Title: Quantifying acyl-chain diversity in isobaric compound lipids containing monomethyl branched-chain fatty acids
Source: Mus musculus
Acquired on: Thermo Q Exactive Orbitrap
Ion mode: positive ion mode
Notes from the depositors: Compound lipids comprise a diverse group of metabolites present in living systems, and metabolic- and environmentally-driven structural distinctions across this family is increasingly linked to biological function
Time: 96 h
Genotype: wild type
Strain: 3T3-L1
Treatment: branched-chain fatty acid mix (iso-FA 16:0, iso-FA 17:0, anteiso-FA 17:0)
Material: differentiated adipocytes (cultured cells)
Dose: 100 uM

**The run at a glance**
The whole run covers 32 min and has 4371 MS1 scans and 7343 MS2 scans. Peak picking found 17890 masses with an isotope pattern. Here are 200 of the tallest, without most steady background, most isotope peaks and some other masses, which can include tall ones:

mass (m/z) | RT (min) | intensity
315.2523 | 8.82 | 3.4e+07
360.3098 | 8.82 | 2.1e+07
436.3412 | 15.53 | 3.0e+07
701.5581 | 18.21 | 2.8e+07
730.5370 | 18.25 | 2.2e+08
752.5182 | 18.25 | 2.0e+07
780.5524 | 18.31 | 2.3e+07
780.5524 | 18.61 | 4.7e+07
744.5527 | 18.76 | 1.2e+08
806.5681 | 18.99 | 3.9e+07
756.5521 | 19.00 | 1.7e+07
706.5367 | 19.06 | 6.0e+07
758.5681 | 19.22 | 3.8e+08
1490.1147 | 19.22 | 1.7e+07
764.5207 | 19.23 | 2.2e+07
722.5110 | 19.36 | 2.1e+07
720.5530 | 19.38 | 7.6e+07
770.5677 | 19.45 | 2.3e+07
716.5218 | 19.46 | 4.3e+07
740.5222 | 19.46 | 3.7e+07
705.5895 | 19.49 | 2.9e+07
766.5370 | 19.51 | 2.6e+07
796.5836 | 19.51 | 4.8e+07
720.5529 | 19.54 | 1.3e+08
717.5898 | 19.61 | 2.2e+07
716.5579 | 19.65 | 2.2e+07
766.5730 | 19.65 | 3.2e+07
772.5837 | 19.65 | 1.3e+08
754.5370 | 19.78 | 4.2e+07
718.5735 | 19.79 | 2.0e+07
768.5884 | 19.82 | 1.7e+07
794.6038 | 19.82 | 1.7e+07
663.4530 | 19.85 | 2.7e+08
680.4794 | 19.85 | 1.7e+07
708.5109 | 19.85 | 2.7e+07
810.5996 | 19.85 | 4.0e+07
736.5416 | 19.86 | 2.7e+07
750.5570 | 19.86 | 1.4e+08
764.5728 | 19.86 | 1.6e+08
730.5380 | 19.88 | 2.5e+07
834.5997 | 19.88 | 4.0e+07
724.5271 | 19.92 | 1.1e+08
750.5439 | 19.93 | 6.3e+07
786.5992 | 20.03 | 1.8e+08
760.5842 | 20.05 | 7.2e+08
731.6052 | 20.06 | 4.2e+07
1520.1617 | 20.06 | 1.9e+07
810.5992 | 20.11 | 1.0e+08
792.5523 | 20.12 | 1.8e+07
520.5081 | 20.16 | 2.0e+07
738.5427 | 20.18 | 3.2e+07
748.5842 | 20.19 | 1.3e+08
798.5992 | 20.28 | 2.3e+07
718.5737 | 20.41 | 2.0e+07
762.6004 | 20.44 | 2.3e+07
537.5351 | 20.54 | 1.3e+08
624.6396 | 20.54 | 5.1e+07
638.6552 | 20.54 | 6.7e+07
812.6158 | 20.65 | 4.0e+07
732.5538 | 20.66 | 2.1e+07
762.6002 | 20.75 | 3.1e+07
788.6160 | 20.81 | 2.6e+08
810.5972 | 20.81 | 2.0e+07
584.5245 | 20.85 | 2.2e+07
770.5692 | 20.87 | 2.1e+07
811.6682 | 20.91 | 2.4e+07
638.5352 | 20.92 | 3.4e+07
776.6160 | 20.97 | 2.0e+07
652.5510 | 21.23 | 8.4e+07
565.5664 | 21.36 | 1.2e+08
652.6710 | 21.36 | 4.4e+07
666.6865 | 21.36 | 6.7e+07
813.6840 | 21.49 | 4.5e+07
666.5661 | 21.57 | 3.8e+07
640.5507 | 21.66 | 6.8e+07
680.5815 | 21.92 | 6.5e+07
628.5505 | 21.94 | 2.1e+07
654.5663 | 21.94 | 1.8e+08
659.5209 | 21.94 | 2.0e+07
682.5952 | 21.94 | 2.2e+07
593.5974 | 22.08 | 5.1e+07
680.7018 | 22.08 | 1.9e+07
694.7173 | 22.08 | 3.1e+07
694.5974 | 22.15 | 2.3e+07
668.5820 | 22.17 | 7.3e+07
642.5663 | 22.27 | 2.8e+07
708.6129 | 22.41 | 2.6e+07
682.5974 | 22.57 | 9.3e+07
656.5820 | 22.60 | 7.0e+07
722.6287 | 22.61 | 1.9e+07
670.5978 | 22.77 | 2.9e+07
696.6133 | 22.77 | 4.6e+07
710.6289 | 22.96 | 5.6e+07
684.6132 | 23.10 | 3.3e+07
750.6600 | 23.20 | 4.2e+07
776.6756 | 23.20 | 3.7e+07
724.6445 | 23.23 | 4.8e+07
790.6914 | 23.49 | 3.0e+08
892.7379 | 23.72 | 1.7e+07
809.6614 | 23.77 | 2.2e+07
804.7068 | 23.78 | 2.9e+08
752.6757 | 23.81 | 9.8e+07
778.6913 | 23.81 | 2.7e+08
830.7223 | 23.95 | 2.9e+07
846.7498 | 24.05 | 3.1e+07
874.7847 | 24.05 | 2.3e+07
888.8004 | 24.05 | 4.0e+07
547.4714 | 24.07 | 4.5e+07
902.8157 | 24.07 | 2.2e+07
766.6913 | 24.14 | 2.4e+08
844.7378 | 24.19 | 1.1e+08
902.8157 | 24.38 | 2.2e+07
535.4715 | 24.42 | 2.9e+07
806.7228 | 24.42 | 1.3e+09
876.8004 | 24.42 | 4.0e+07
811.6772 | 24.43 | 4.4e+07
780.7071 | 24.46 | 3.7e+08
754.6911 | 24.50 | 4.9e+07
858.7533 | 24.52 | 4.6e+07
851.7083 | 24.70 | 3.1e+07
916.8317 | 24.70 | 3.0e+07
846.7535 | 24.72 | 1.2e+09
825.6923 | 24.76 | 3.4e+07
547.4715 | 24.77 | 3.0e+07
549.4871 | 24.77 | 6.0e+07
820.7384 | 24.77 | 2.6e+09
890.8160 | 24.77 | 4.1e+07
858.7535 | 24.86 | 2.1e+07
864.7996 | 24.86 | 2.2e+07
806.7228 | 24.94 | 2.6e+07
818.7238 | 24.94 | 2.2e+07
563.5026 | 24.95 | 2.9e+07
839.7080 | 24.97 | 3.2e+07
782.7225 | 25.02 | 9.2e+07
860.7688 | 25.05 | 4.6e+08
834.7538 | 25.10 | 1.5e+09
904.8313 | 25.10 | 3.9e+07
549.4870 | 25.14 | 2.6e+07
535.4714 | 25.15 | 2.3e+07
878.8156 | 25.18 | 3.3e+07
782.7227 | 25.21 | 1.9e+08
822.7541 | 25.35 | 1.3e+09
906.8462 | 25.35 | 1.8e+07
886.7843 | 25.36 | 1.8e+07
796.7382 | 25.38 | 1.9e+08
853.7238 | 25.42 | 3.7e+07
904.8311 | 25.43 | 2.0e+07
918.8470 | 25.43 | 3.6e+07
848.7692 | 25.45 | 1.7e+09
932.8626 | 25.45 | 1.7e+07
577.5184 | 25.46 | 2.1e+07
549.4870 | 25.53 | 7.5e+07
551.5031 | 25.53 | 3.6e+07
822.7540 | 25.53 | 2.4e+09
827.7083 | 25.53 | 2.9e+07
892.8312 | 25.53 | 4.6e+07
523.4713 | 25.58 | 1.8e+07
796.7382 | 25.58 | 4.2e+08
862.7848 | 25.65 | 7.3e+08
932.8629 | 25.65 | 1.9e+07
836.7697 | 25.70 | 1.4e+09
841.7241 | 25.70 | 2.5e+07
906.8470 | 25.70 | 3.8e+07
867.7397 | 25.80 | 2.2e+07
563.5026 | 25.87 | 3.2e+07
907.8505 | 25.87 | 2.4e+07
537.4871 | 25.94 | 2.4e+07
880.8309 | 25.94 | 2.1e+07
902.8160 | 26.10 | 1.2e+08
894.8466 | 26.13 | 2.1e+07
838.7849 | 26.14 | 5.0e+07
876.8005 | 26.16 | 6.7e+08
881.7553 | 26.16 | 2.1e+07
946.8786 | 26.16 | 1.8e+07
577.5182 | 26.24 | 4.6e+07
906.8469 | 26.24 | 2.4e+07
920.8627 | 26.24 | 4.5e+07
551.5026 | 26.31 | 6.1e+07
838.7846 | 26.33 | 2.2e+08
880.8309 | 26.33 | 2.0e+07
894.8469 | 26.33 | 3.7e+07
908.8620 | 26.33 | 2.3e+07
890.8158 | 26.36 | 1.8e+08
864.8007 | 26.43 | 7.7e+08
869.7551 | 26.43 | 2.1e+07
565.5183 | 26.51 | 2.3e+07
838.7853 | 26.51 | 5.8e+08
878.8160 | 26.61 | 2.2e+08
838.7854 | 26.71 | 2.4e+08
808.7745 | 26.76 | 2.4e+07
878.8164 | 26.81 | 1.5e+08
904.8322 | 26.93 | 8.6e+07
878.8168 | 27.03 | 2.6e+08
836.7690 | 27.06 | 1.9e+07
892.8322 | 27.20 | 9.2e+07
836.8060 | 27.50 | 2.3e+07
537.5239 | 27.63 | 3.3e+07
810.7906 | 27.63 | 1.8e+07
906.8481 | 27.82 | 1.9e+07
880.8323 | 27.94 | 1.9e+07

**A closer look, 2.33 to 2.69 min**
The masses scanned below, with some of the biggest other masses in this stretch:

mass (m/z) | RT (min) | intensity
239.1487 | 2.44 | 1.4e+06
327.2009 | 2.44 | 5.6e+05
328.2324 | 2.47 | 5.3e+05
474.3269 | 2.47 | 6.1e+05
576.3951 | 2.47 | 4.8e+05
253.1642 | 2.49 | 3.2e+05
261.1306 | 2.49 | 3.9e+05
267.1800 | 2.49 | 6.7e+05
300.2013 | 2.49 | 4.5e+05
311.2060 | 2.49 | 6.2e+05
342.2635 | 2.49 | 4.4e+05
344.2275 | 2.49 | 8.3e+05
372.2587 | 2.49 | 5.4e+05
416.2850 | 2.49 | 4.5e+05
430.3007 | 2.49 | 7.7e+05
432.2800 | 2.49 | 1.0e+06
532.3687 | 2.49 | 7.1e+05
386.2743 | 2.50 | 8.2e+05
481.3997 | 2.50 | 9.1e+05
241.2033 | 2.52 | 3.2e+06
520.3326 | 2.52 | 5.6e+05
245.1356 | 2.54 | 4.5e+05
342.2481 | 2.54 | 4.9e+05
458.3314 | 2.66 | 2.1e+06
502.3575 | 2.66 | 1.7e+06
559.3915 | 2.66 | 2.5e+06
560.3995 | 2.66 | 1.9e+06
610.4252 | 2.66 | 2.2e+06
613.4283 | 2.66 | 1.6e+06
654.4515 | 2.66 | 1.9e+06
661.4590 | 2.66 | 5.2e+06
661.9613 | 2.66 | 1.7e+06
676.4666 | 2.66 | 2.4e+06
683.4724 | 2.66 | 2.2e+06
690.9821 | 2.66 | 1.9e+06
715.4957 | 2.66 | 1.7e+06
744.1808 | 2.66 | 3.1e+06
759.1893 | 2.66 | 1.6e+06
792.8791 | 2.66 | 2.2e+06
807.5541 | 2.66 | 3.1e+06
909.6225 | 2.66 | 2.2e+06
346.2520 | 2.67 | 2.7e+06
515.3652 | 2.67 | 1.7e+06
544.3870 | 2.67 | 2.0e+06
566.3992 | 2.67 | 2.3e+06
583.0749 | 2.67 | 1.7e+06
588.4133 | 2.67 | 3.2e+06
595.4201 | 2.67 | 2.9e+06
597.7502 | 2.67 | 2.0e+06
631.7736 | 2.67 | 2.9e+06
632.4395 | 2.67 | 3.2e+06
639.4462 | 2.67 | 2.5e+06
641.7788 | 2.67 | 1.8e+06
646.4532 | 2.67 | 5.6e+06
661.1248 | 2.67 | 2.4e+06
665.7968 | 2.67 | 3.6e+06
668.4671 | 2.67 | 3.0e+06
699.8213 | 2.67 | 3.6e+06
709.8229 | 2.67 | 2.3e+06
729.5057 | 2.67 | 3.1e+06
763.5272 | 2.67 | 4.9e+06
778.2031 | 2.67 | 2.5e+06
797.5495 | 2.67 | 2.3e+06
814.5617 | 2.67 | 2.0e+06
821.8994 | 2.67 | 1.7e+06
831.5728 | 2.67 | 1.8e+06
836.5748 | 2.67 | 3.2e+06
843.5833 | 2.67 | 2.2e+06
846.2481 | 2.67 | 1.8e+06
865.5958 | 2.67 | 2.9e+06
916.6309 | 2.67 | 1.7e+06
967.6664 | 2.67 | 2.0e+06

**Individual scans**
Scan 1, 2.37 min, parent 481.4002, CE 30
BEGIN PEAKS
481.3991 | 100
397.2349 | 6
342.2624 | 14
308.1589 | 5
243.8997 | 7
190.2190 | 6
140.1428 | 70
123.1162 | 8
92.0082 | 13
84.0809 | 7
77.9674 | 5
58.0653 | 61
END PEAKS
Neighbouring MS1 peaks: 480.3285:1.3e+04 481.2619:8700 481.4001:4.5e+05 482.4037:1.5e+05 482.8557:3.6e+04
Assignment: C28H52N2O4, [M+H]+: Bis(2,2,6,6-tetramethyl-4-piperidyl)sebacate or an isomer (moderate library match). CC1(C)CC(OC(=O)CCCCCCCCC(=O)OC2CC(C)(C)NC(C)(C)C2)CC(C)(C)N1. Compound class: Lipids and lipid-like molecules > Fatty Acyls.
Fragment ions:
  58.0653 = C3H8N+
  84.0809 = C5H10N+
  123.1162 = C9H15+
  140.1428 = C9H18N+
  342.2624 = C19H36NO4+
  481.3991 = C28H53N2O4+ precursor

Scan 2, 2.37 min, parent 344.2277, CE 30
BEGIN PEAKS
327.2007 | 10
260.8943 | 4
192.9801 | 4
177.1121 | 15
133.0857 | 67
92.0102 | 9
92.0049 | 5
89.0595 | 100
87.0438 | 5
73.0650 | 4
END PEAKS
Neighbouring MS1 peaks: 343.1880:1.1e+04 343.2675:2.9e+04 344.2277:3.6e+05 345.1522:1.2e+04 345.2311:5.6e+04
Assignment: Best structure, with high confidence: heptaethylene glycol, OCCOCCOCCOCCOCCOCCOCCO (C14H30O8, [M+NH4]+). Estimated probability 0.94. Likely class: Organooxygen compounds.
Fragment ions:
  73.0650 = C4H9O+
  87.0438 = C4H7O2+
  89.0595 = C4H9O2+ (piece *CCOCCO)
  133.0857 = C6H13O3+ (piece *CCOCCOCCO)
  177.1121 = C8H17O4+ (piece *CCOCCOCCOCCO)
  327.2007 = C14H31O8+ (NH3 lost)
Possible structures for C14H30O8 [M+NH4]+ (probability):
  heptaethylene glycol, OCCOCCOCCOCCOCCOCCOCCO 0.94
  something else 0.06

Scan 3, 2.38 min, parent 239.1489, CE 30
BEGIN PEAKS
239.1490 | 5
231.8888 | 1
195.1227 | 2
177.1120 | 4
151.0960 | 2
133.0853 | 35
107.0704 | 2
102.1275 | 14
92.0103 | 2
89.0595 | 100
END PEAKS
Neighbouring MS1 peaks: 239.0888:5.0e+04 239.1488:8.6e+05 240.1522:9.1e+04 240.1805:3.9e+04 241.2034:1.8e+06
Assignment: Likely pentaethylene glycol, OCCOCCOCCOCCOCCO (C10H22O6, [M+H]+). Estimated probability 0.89.
Fragment ions:
  89.0595 = C4H9O2+ (piece *CCOCCO)
  133.0853 = C6H13O3+ (piece *CCOCCOCCO)
  239.1490 = C10H23O6+ precursor
Possible structures for C10H22O6 [M+H]+ (probability):
  pentaethylene glycol, OCCOCCOCCOCCOCCO 0.89
  something else 0.11

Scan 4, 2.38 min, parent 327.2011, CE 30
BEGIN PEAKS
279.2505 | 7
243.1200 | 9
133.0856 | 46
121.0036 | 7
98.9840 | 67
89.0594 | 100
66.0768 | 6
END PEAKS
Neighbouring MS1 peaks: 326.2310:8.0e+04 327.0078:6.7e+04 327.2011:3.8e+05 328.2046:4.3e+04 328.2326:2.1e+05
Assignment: Elutes with scan 2, and together they fit one molecule, C14H30O8, as [M+NH4]+ there and [M+H]+ here. Best structure, with high confidence: heptaethylene glycol, OCCOCCOCCOCCOCCOCCOCCO (C14H30O8, [M+H]+). Estimated probability 0.94. Likely class: Organooxygen compounds.
Fragment ions:
  89.0594 = C4H9O2+ (piece *CCOCCO)
  133.0856 = C6H13O3+ (piece *CCOCCOCCO)
Possible structures for C14H30O8 [M+H]+ (probability):
  heptaethylene glycol, OCCOCCOCCOCCOCCOCCOCCO 0.94
  something else 0.06

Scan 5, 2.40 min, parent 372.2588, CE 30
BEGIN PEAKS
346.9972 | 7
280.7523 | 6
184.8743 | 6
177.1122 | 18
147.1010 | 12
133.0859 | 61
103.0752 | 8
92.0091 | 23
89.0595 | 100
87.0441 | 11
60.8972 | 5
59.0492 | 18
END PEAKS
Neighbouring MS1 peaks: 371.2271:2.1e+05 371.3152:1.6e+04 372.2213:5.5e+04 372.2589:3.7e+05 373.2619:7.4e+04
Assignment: C16H38NO8+; most likely C16H34O8 as [M+NH4]+. No structure assigned. Estimated probability 0.94. Likely class: Organooxygen compounds.
Fragment ions:
  59.0492 = C3H7O+
  87.0441 = C4H7O2+
  89.0595 = C4H9O2+
  103.0752 = C5H11O2+
  133.0859 = C6H13O3+
  147.1010 = C7H15O3+
  177.1122 = C8H17O4+

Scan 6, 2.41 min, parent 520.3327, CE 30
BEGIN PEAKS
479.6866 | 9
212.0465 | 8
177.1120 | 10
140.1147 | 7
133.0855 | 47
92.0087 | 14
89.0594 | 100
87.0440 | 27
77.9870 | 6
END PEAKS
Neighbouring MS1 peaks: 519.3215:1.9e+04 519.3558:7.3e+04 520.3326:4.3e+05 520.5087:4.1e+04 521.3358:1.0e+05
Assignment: Best structure, with high confidence: undecaethylene glycol, OCCOCCOCCOCCOCCOCCOCCOCCOCCOCCOCCO (C22H46O12, [M+NH4]+). Estimated probability 0.93.
Fragment ions:
  87.0440 = C4H7O2+
  89.0594 = C4H9O2+ (piece *CCOCCO)
  133.0855 = C6H13O3+ (piece *CCOCCOCCO)
  177.1120 = C8H17O4+ (piece *CCOCCOCCOCCO)
Possible structures for C22H46O12 [M+NH4]+ (probability):
  undecaethylene glycol, OCCOCCOCCOCCOCCOCCOCCOCCOCCOCCOCCO 0.93
  something else 0.07

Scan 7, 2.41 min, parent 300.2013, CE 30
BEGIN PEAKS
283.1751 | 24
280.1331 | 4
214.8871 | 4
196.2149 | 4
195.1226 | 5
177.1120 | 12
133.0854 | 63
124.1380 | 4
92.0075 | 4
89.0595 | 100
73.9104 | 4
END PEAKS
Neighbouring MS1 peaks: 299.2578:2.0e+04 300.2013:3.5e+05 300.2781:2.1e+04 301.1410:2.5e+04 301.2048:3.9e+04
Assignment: Best structure, with high confidence: Hexaethylene glycol, OCCOCCOCCOCCOCCOCCO (C12H26O7, [M+NH4]+). Estimated probability 0.93. Likely class: Organooxygen compounds.
Fragment ions:
  89.0595 = C4H9O2+ (piece *CCOCCO)
  133.0854 = C6H13O3+ (piece *CCOCCOCCO)
  195.1226 = C8H19O5+ (piece *OCCOCCOCCOCCO)
  283.1751 = C12H27O7+ (NH3 lost)
Possible structures for C12H26O7 [M+NH4]+ (probability):
  Hexaethylene glycol, OCCOCCOCCOCCOCCOCCO 0.93
  something else 0.07

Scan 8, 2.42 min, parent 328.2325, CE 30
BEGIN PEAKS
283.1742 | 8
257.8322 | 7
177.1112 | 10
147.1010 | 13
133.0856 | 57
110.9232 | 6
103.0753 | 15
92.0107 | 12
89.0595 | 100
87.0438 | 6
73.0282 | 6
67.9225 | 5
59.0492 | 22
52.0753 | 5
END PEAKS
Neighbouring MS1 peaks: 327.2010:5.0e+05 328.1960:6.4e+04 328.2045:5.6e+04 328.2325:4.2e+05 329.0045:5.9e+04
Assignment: Tentatively COCCOCCOCCOCCOCCOCCOC (C14H30O7, [M+NH4]+). Estimated probability 0.58. Likely class: Organooxygen compounds.
Fragment ions:
  59.0492 = C3H7O+
  73.0282 = C3H5O2+
  87.0438 = C4H7O2+
  89.0595 = C4H9O2+
  103.0753 = C5H11O2+
  133.0856 = C6H13O3+
  147.1010 = C7H15O3+
  177.1112 = C8H17O4+
  283.1742 = C12H27O7+ (C2H7N lost)
Possible structures for C14H30O7 [M+NH4]+ (probability):
  COCCOCCOCCOCCOCCOCCOC 0.58
  something else 0.42

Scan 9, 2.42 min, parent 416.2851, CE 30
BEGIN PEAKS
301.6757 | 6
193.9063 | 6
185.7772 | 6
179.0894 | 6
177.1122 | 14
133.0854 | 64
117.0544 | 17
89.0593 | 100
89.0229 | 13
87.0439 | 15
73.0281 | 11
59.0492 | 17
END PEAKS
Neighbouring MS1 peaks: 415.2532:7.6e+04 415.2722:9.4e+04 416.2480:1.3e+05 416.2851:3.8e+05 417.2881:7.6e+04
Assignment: C18H42NO9+; most likely C18H38O9 as [M+NH4]+. No structure assigned. Estimated probability 0.95.
Fragment ions:
  59.0492 = C3H7O+
  73.0281 = C3H5O2+
  87.0439 = C4H7O2+
  89.0229 = C3H5O3+
  89.0593 = C4H9O2+
  117.0544 = C5H9O3+
  133.0854 = C6H13O3+
  177.1122 = C8H17O4+

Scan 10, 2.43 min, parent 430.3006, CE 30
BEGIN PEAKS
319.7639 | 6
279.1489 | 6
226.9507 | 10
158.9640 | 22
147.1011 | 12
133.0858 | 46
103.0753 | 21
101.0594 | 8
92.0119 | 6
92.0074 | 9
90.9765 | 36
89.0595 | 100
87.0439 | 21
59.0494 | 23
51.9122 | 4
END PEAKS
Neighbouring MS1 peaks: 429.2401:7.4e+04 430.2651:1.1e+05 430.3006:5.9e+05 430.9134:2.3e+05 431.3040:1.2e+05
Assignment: C19H44NO9+; most likely C19H40O9 as [M+NH4]+. No structure assigned. Estimated probability 0.95. Likely class: Organooxygen compounds.
Fragment ions:
  59.0494 = C3H7O+
  87.0439 = C4H7O2+
  89.0595 = C4H9O2+
  101.0594 = C5H9O2+
  103.0753 = C5H11O2+
  133.0858 = C6H13O3+
  147.1011 = C7H15O3+

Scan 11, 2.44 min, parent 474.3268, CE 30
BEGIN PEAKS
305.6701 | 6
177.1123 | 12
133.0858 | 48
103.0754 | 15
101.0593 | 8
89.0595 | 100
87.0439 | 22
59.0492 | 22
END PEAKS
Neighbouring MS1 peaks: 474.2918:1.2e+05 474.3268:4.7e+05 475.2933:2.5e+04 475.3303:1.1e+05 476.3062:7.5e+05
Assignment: C21H48NO10+; most likely C21H44O10 as [M+NH4]+. No structure assigned. Estimated probability 0.99.
Fragment ions:
  59.0492 = C3H7O+
  87.0439 = C4H7O2+
  89.0595 = C4H9O2+
  101.0593 = C5H9O2+
  103.0754 = C5H11O2+
  133.0858 = C6H13O3+
  177.1123 = C8H17O4+
Possible structures for C21H44O10 [M+NH4]+ (probability):
  CCOCCOCCOCCOCCOCCOCCOCCOCCOCCOC 0.12
  something else 0.88

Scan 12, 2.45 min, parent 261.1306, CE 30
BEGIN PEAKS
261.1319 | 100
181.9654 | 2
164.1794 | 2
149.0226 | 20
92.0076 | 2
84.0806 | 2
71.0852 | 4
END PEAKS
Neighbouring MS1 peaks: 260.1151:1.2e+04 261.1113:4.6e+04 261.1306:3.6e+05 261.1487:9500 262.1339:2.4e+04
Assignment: Comes out with scan 3, and together they fit one molecule, C10H22O6, as [M+H]+ there and [M+Na]+ here. Going by this scan only: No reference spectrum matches. Formula: undetermined. Fragments with one fitting formula: 84.0806 C5H10N+, 71.0852 C5H11+.

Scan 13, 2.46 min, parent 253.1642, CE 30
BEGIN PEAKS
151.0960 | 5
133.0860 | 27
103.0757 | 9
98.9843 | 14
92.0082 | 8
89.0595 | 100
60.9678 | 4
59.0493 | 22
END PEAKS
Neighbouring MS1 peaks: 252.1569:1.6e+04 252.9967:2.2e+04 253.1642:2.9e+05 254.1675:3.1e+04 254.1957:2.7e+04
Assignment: C11H25O6+; most likely C11H24O6 as [M+H]+. No structure assigned. Estimated probability 0.97. Likely class: Organooxygen compounds.
Fragment ions:
  59.0493 = C3H7O+
  89.0595 = C4H9O2+
  103.0757 = C5H11O2+
  133.0860 = C6H13O3+
  151.0960 = C6H15O4+
Possible structures for C11H24O6 [M+H]+ (probability):
  2,5,8,11,14-Pentaoxahexadecan-16-ol, COCCOCCOCCOCCOCCO 0.09
  COCCOCCOCOCCOCCOC 0.03
  something else 0.88

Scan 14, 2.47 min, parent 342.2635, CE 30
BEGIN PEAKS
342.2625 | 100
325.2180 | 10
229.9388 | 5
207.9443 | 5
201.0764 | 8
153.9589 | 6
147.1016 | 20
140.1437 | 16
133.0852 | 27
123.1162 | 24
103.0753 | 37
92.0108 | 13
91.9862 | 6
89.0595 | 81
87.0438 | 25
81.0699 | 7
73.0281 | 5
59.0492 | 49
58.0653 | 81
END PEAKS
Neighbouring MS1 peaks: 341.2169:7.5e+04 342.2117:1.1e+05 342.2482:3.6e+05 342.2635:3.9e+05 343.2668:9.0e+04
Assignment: Appears at about the same time as scan 1, whose fragments include this mass, so it may be a piece broken off in the ion source. Going by this scan only: Ion formula probably C19H36NO4+. Estimated probability 0.79. The spectrum may be mixed.
Fragment ions:
  58.0653 = C3H8N+
  59.0492 = C3H7O+
  73.0281 = C3H5O2+
  81.0699 = C6H9+
  87.0438 = C4H7O2+
  103.0753 = C5H11O2+
  123.1162 = C9H15+
  140.1437 = C9H18N+
  147.1016 = C7H15O3+
  342.2625 = C19H36NO4+ precursor

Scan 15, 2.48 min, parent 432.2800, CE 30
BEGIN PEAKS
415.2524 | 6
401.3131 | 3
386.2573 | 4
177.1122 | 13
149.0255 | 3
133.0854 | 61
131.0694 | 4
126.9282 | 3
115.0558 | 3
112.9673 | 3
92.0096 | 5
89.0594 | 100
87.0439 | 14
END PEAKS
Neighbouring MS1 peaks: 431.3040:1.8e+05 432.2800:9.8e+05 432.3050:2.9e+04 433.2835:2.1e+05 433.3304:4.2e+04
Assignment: Likely Nonaethylene glycol, OCCOCCOCCOCCOCCOCCOCCOCCOCCO (C18H38O10, [M+NH4]+). Estimated probability 0.87.
Fragment ions:
  87.0439 = C4H7O2+
  89.0594 = C4H9O2+ (piece *CCOCCO)
  133.0854 = C6H13O3+ (piece *CCOCCOCCO)
  177.1122 = C8H17O4+ (piece *CCOCCOCCOCCO)
  415.2524 = C18H39O10+ (NH3 lost)
Possible structures for C18H38O10 [M+NH4]+ (probability):
  Nonaethylene glycol, OCCOCCOCCOCCOCCOCCOCCOCCOCCO 0.87
  something else 0.13

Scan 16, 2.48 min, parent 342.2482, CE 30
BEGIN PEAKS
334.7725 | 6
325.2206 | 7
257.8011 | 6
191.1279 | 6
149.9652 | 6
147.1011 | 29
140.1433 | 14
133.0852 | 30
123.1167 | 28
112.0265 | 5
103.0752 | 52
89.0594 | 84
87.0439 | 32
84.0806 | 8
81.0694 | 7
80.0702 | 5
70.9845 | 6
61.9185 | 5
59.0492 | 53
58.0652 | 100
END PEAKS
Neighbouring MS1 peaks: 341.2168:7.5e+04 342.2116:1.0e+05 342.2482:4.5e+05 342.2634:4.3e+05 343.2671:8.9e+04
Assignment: The ion is C15H36NO7+. Estimated probability 0.98. Likely class: Organooxygen compounds.
Fragment ions:
  59.0492 = C3H7O+
  81.0694 = C6H9+
  87.0439 = C4H7O2+
  89.0594 = C4H9O2+
  103.0752 = C5H11O2+
  123.1167 = C9H15+
  133.0852 = C6H13O3+
  147.1011 = C7H15O3+
  325.2206 = C15H33O7+ (NH3 lost)

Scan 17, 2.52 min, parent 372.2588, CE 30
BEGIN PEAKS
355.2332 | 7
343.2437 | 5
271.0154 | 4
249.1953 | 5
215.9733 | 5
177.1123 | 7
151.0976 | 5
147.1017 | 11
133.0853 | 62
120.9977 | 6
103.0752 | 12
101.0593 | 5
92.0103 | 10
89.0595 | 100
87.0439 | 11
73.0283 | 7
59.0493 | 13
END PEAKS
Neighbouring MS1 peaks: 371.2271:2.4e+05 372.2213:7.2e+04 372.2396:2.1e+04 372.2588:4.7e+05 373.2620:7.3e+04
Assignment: C16H38NO8+; most likely C16H34O8 as [M+NH4]+. No structure assigned. Estimated probability 0.97. Likely class: Organooxygen compounds.
Fragment ions:
  59.0493 = C3H7O+
  73.0283 = C3H5O2+
  87.0439 = C4H7O2+
  89.0595 = C4H9O2+
  101.0593 = C5H9O2+
  103.0752 = C5H11O2+
  133.0853 = C6H13O3+
  147.1017 = C7H15O3+
  177.1123 = C8H17O4+
Possible structures for C16H34O8 [M+NH4]+ (probability):
  COCCOCCOCCOCCOCCOCCOCCOC 0.08
  CC(O)COC(C)COCCOCCOCCOCCOCCO (in silico) 0.06
  OCCCOCCOCCOCCOCCOCCOCCCO 0.04
  something else 0.82

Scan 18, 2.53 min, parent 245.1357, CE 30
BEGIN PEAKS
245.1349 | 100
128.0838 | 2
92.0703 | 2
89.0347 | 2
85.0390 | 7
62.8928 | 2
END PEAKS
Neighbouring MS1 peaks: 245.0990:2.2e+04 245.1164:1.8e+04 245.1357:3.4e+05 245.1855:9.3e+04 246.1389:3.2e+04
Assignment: The ion is C10H22NaO5+. Another ion of the same compound would help confirm this.

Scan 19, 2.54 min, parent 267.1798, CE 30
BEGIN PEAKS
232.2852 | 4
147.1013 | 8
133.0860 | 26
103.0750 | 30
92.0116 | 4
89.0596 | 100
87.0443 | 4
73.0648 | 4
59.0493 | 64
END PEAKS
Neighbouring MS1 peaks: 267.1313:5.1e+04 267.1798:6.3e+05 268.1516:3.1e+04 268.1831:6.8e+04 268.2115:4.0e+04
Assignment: C12H27O6+; most likely C12H26O6 as [M+H]+. No structure assigned. Estimated probability 0.99. Likely class: Organooxygen compounds.
Fragment ions:
  59.0493 = C3H7O+
  73.0648 = C4H9O+
  89.0596 = C4H9O2+
  103.0750 = C5H11O2+
  133.0860 = C6H13O3+
  147.1013 = C7H15O3+
Possible structures for C12H26O6 [M+H]+ (probability):
  CC(O)COCCOCCOCCOCC(C)O 0.08
  CC(CO)OCCOCCOCCOC(C)CO 0.05
  OCCCOCCOCCOCCOCCCO 0.05
  CC(CO)OCC(C)OCCOCCOCCO (in silico) 0.04
  CC(O)COC(C)COCCOCCOCCO (in silico) 0.03
  something else 0.75

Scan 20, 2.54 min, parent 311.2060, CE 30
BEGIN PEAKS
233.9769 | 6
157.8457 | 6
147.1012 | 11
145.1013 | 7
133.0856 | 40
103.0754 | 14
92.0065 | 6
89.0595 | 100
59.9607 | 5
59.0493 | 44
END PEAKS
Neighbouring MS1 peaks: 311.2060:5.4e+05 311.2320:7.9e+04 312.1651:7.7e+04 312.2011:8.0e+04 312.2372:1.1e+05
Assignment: Comes out with scan 8, and the two masses fit one molecule, C14H30O7, as [M+NH4]+ there and [M+H]+ here. That would make the ion C14H31O7+.
Fragment ions:
  59.0493 = C3H7O+
  89.0595 = C4H9O2+
  103.0754 = C5H11O2+
  133.0856 = C6H13O3+
  145.1013 = C11H13+
  147.1012 = C7H15O3+
Possible structures for C14H30O7 [M+H]+ (probability):
  CC(O)COC(C)COCCOCCOCCOCCO (in silico) 0.08
  CC(CO)OCC(C)OCCOCCOCCOCCO (in silico) 0.07
  CC(O)COCCOCCOCCOCCOCC(C)O (in silico) 0.03
  something else 0.82

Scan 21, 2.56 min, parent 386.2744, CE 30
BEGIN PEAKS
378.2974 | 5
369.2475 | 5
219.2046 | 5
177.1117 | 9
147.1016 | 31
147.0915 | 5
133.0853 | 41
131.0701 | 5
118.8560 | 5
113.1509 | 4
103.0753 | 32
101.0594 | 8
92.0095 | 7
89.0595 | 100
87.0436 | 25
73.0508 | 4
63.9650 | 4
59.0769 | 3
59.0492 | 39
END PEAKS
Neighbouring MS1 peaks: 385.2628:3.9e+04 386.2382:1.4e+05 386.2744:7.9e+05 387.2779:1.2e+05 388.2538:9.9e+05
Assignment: C17H40NO8+; most likely C17H36O8 as [M+NH4]+. No structure assigned. Estimated probability 0.97.
Fragment ions:
  59.0492 = C3H7O+
  87.0436 = C4H7O2+
  89.0595 = C4H9O2+
  101.0594 = C5H9O2+
  103.0753 = C5H11O2+
  131.0701 = C6H11O3+
  133.0853 = C6H13O3+
  147.1016 = C7H15O3+
  177.1117 = C8H17O4+
  369.2475 = C17H37O8+ (NH3 lost)

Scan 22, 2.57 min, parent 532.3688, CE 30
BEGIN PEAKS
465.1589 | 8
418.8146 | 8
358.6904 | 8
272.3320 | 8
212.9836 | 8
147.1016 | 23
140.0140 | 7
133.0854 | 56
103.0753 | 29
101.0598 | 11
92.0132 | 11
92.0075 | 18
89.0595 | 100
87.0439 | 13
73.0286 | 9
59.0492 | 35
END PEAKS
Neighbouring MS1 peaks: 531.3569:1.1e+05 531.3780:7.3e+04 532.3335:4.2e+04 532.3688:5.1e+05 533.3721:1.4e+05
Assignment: C24H54NO11+; most likely C24H50O11 as [M+NH4]+. No structure assigned. Estimated probability 0.87.
Fragment ions:
  59.0492 = C3H7O+
  73.0286 = C3H5O2+
  87.0439 = C4H7O2+
  89.0595 = C4H9O2+
  101.0598 = C5H9O2+
  103.0753 = C5H11O2+
  133.0854 = C6H13O3+
  147.1016 = C7H15O3+
Possible structures for C24H50O11 [M+NH4]+ (probability):
  COCCOCCOCCOCCOCCOCCOCCOCCOCCOCCOC(C)C 0.17
  something else 0.83

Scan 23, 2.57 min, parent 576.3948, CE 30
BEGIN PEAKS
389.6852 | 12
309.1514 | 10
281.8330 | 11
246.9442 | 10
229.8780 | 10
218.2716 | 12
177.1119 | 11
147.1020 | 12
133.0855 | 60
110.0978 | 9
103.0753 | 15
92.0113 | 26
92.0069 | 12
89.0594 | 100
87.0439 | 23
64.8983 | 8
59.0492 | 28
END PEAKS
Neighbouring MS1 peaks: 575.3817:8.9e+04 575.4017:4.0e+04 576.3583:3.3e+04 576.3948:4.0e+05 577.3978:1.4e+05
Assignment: C26H58NO12+; most likely C26H54O12 as [M+NH4]+. No structure assigned. Estimated probability 0.93. Likely class: Organooxygen compounds.
Fragment ions:
  59.0492 = C3H7O+
  87.0439 = C4H7O2+
  89.0594 = C4H9O2+
  103.0753 = C5H11O2+
  133.0855 = C6H13O3+
  147.1020 = C7H15O3+
  177.1119 = C8H17O4+
Possible structures for C26H54O12 [M+NH4]+ (probability):
  COCCOCCOCCOCCOCCOCCOCCOCCOCCOCCOCCOC(C)C 0.21
  CCCOCCOCCOCCOCCOCCOCCOCCOCCOCCOCCOCCOC 0.09
  CCCOCCOCCOCCOCC(COCCOCCOCCOC)OCCOCCOCCOC 0.04
  something else 0.66

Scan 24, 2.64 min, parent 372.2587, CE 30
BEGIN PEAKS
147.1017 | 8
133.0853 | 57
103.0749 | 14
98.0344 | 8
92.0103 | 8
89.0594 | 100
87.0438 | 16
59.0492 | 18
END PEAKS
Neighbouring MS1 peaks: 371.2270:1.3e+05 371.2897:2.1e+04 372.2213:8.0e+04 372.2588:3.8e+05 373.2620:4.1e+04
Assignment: C16H38NO8+; most likely C16H34O8 as [M+NH4]+. No structure assigned. Estimated probability 0.97. Likely class: Organooxygen compounds.
Fragment ions:
  59.0492 = C3H7O+
  87.0438 = C4H7O2+
  89.0594 = C4H9O2+
  103.0749 = C5H11O2+
  133.0853 = C6H13O3+
  147.1017 = C7H15O3+
Possible structures for C16H34O8 [M+NH4]+ (probability):
  COCCOCCOCCOCCOCCOCCOCCOC 0.08
  CC(O)COC(C)COCCOCCOCCOCCOCCO (in silico) 0.06
  OCCCOCCOCCOCCOCCOCCOCCCO 0.04
  something else 0.82

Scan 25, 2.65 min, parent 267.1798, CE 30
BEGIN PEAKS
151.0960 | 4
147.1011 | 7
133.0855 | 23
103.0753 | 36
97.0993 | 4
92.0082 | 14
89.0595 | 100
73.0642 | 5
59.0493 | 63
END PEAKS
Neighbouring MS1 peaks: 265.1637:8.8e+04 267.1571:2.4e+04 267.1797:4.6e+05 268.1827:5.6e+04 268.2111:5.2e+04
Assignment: C12H27O6+; most likely C12H26O6 as [M+H]+. No structure assigned. Estimated probability 0.99. Likely class: Organooxygen compounds.
Fragment ions:
  59.0493 = C3H7O+
  73.0642 = C4H9O+
  89.0595 = C4H9O2+
  103.0753 = C5H11O2+
  133.0855 = C6H13O3+
  147.1011 = C7H15O3+
Possible structures for C12H26O6 [M+H]+ (probability):
  CC(O)COCCOCCOCCOCC(C)O 0.08
  CC(CO)OCCOCCOCCOC(C)CO 0.05
  OCCCOCCOCCOCCOCCCO 0.05
  CC(CO)OCC(C)OCCOCCOCCO (in silico) 0.04
  CC(O)COC(C)COCCOCCOCCO (in silico) 0.03
  something else 0.75

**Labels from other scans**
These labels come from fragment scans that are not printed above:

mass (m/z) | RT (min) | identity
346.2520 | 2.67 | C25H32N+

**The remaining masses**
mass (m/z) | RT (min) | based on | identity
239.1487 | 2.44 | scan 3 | likely pentaethylene glycol, C10H22O6 [M+H]+, usually a lab contaminant
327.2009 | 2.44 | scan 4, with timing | probably [M+H]+ of the molecule that gives 344.2275 (heptaethylene glycol), usually a lab contaminant
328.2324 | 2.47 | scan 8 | tentatively COCCOCCOCCOCCOCCOCCOC, C14H30O7 [M+NH4]+, usually a lab contaminant
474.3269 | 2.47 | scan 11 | probably C21H44O10 [M+NH4]+
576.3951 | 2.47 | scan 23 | probably C26H54O12 [M+NH4]+
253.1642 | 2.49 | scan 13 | probably C11H24O6 [M+H]+
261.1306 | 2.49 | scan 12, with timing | probably [M+Na]+ of the molecule that gives 239.1487 (likely pentaethylene glycol), usually a lab contaminant
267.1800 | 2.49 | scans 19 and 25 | probably C12H26O6 [M+H]+
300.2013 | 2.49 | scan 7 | Hexaethylene glycol, C12H26O7 [M+NH4]+, usually a lab contaminant
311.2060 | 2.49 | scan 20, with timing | probably [M+H]+ of the molecule that gives 328.2324 (tentatively COCCOCCOCCOCCOCCOCCOC), usually a lab contaminant
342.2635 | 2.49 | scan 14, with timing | C19H36NO4+, probably an in-source fragment of the molecule that gives 481.3997 (tentatively Bis(2,2,6,6-tetramethyl-4-piperidyl)sebacate or an isomer), usually a lab contaminant
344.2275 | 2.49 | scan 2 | heptaethylene glycol, C14H30O8 [M+NH4]+, usually a lab contaminant
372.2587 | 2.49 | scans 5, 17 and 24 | probably C16H34O8 [M+NH4]+
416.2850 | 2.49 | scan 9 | probably C18H38O9 [M+NH4]+
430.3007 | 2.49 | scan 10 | probably C19H40O9 [M+NH4]+
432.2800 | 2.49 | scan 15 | likely Nonaethylene glycol, C18H38O10 [M+NH4]+, usually a lab contaminant
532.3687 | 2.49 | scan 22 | probably C24H50O11 [M+NH4]+
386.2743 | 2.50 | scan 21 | probably C17H36O8 [M+NH4]+
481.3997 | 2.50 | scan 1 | tentatively Bis(2,2,6,6-tetramethyl-4-piperidyl)sebacate or an isomer, C28H52N2O4 [M+H]+, usually a lab contaminant
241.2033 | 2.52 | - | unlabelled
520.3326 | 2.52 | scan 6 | undecaethylene glycol, C22H46O12 [M+NH4]+, usually a lab contaminant
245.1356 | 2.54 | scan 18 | probably C10H22NaO5+
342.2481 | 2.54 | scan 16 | C15H36NO7+
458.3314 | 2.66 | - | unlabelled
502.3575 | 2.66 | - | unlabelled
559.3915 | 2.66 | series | probably a PEG-type polymer or detergent, in a series 44.026 Da apart in neutral mass
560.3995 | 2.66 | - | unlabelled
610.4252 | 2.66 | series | probably a PEG-type polymer or detergent, in a series 44.026 Da apart in neutral mass
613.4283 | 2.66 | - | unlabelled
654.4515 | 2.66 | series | probably a PEG-type polymer or detergent, in a series 44.026 Da apart in neutral mass
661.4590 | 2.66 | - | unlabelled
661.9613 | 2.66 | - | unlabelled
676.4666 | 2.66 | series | probably a PEG-type polymer or detergent, in a series 44.026 Da apart in neutral mass
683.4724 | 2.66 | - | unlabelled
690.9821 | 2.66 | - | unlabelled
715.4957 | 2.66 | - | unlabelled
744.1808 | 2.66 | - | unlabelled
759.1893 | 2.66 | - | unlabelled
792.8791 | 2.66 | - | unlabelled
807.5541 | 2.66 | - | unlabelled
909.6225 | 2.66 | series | probably a PEG-type polymer or detergent, in a series 44.026 Da apart in neutral mass
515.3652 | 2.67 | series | probably a PEG-type polymer or detergent, in a series 44.026 Da apart in neutral mass
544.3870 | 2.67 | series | probably a PEG-type polymer or detergent, in a series 44.026 Da apart in neutral mass
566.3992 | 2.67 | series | probably a PEG-type polymer or detergent, in a series 44.026 Da apart in neutral mass
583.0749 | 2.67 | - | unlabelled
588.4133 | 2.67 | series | probably a PEG-type polymer or detergent, in a series 44.026 Da apart in neutral mass
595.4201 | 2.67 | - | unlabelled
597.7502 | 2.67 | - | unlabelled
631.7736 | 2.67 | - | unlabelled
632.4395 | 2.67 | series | probably a PEG-type polymer or detergent, in a series 44.026 Da apart in neutral mass
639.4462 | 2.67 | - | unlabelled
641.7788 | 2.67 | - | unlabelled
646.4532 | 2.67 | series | probably a PEG-type polymer or detergent, in a series 44.026 Da apart in neutral mass
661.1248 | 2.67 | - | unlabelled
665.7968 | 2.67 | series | probably a PEG-type polymer or detergent, in a series 44.026 Da apart in neutral mass
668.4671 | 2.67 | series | probably a PEG-type polymer or detergent, in a series 44.026 Da apart in neutral mass
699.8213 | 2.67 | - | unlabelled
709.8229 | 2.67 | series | probably a PEG-type polymer or detergent, in a series 44.026 Da apart in neutral mass
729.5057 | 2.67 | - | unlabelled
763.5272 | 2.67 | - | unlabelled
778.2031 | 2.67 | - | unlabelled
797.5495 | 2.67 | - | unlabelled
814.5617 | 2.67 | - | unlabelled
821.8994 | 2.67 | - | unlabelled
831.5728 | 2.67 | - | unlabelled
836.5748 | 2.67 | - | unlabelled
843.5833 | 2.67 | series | probably a PEG-type polymer or detergent, in a series 44.026 Da apart in neutral mass
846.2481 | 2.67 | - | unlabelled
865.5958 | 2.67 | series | probably a PEG-type polymer or detergent, in a series 44.026 Da apart in neutral mass
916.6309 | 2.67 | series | probably a PEG-type polymer or detergent, in a series 44.026 Da apart in neutral mass
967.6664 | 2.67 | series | probably a PEG-type polymer or detergent, in a series 44.026 Da apart in neutral mass

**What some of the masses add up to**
- At 2.44 min, 2 masses probably come from one molecule, likely pentaethylene glycol (C10H22O6), usually a lab contaminant: 239.1487 [M+H]+ and 261.1306 [M+Na]+.
- At 2.47 min, 2 masses probably come from one molecule, tentatively COCCOCCOCCOCCOCCOCCOC (C14H30O7), usually a lab contaminant: 328.2324 [M+NH4]+ and 311.2060 [M+H]+.
- At 2.49 min, 2 masses probably come from one molecule, heptaethylene glycol (C14H30O8), usually a lab contaminant: 344.2275 [M+NH4]+ and 327.2009 [M+H]+.
- At 2.50 min, 2 masses probably come from one molecule, tentatively Bis(2,2,6,6-tetramethyl-4-piperidyl)sebacate or an isomer (C28H52N2O4), usually a lab contaminant: 481.3997 [M+H]+ and 342.2635 fragment.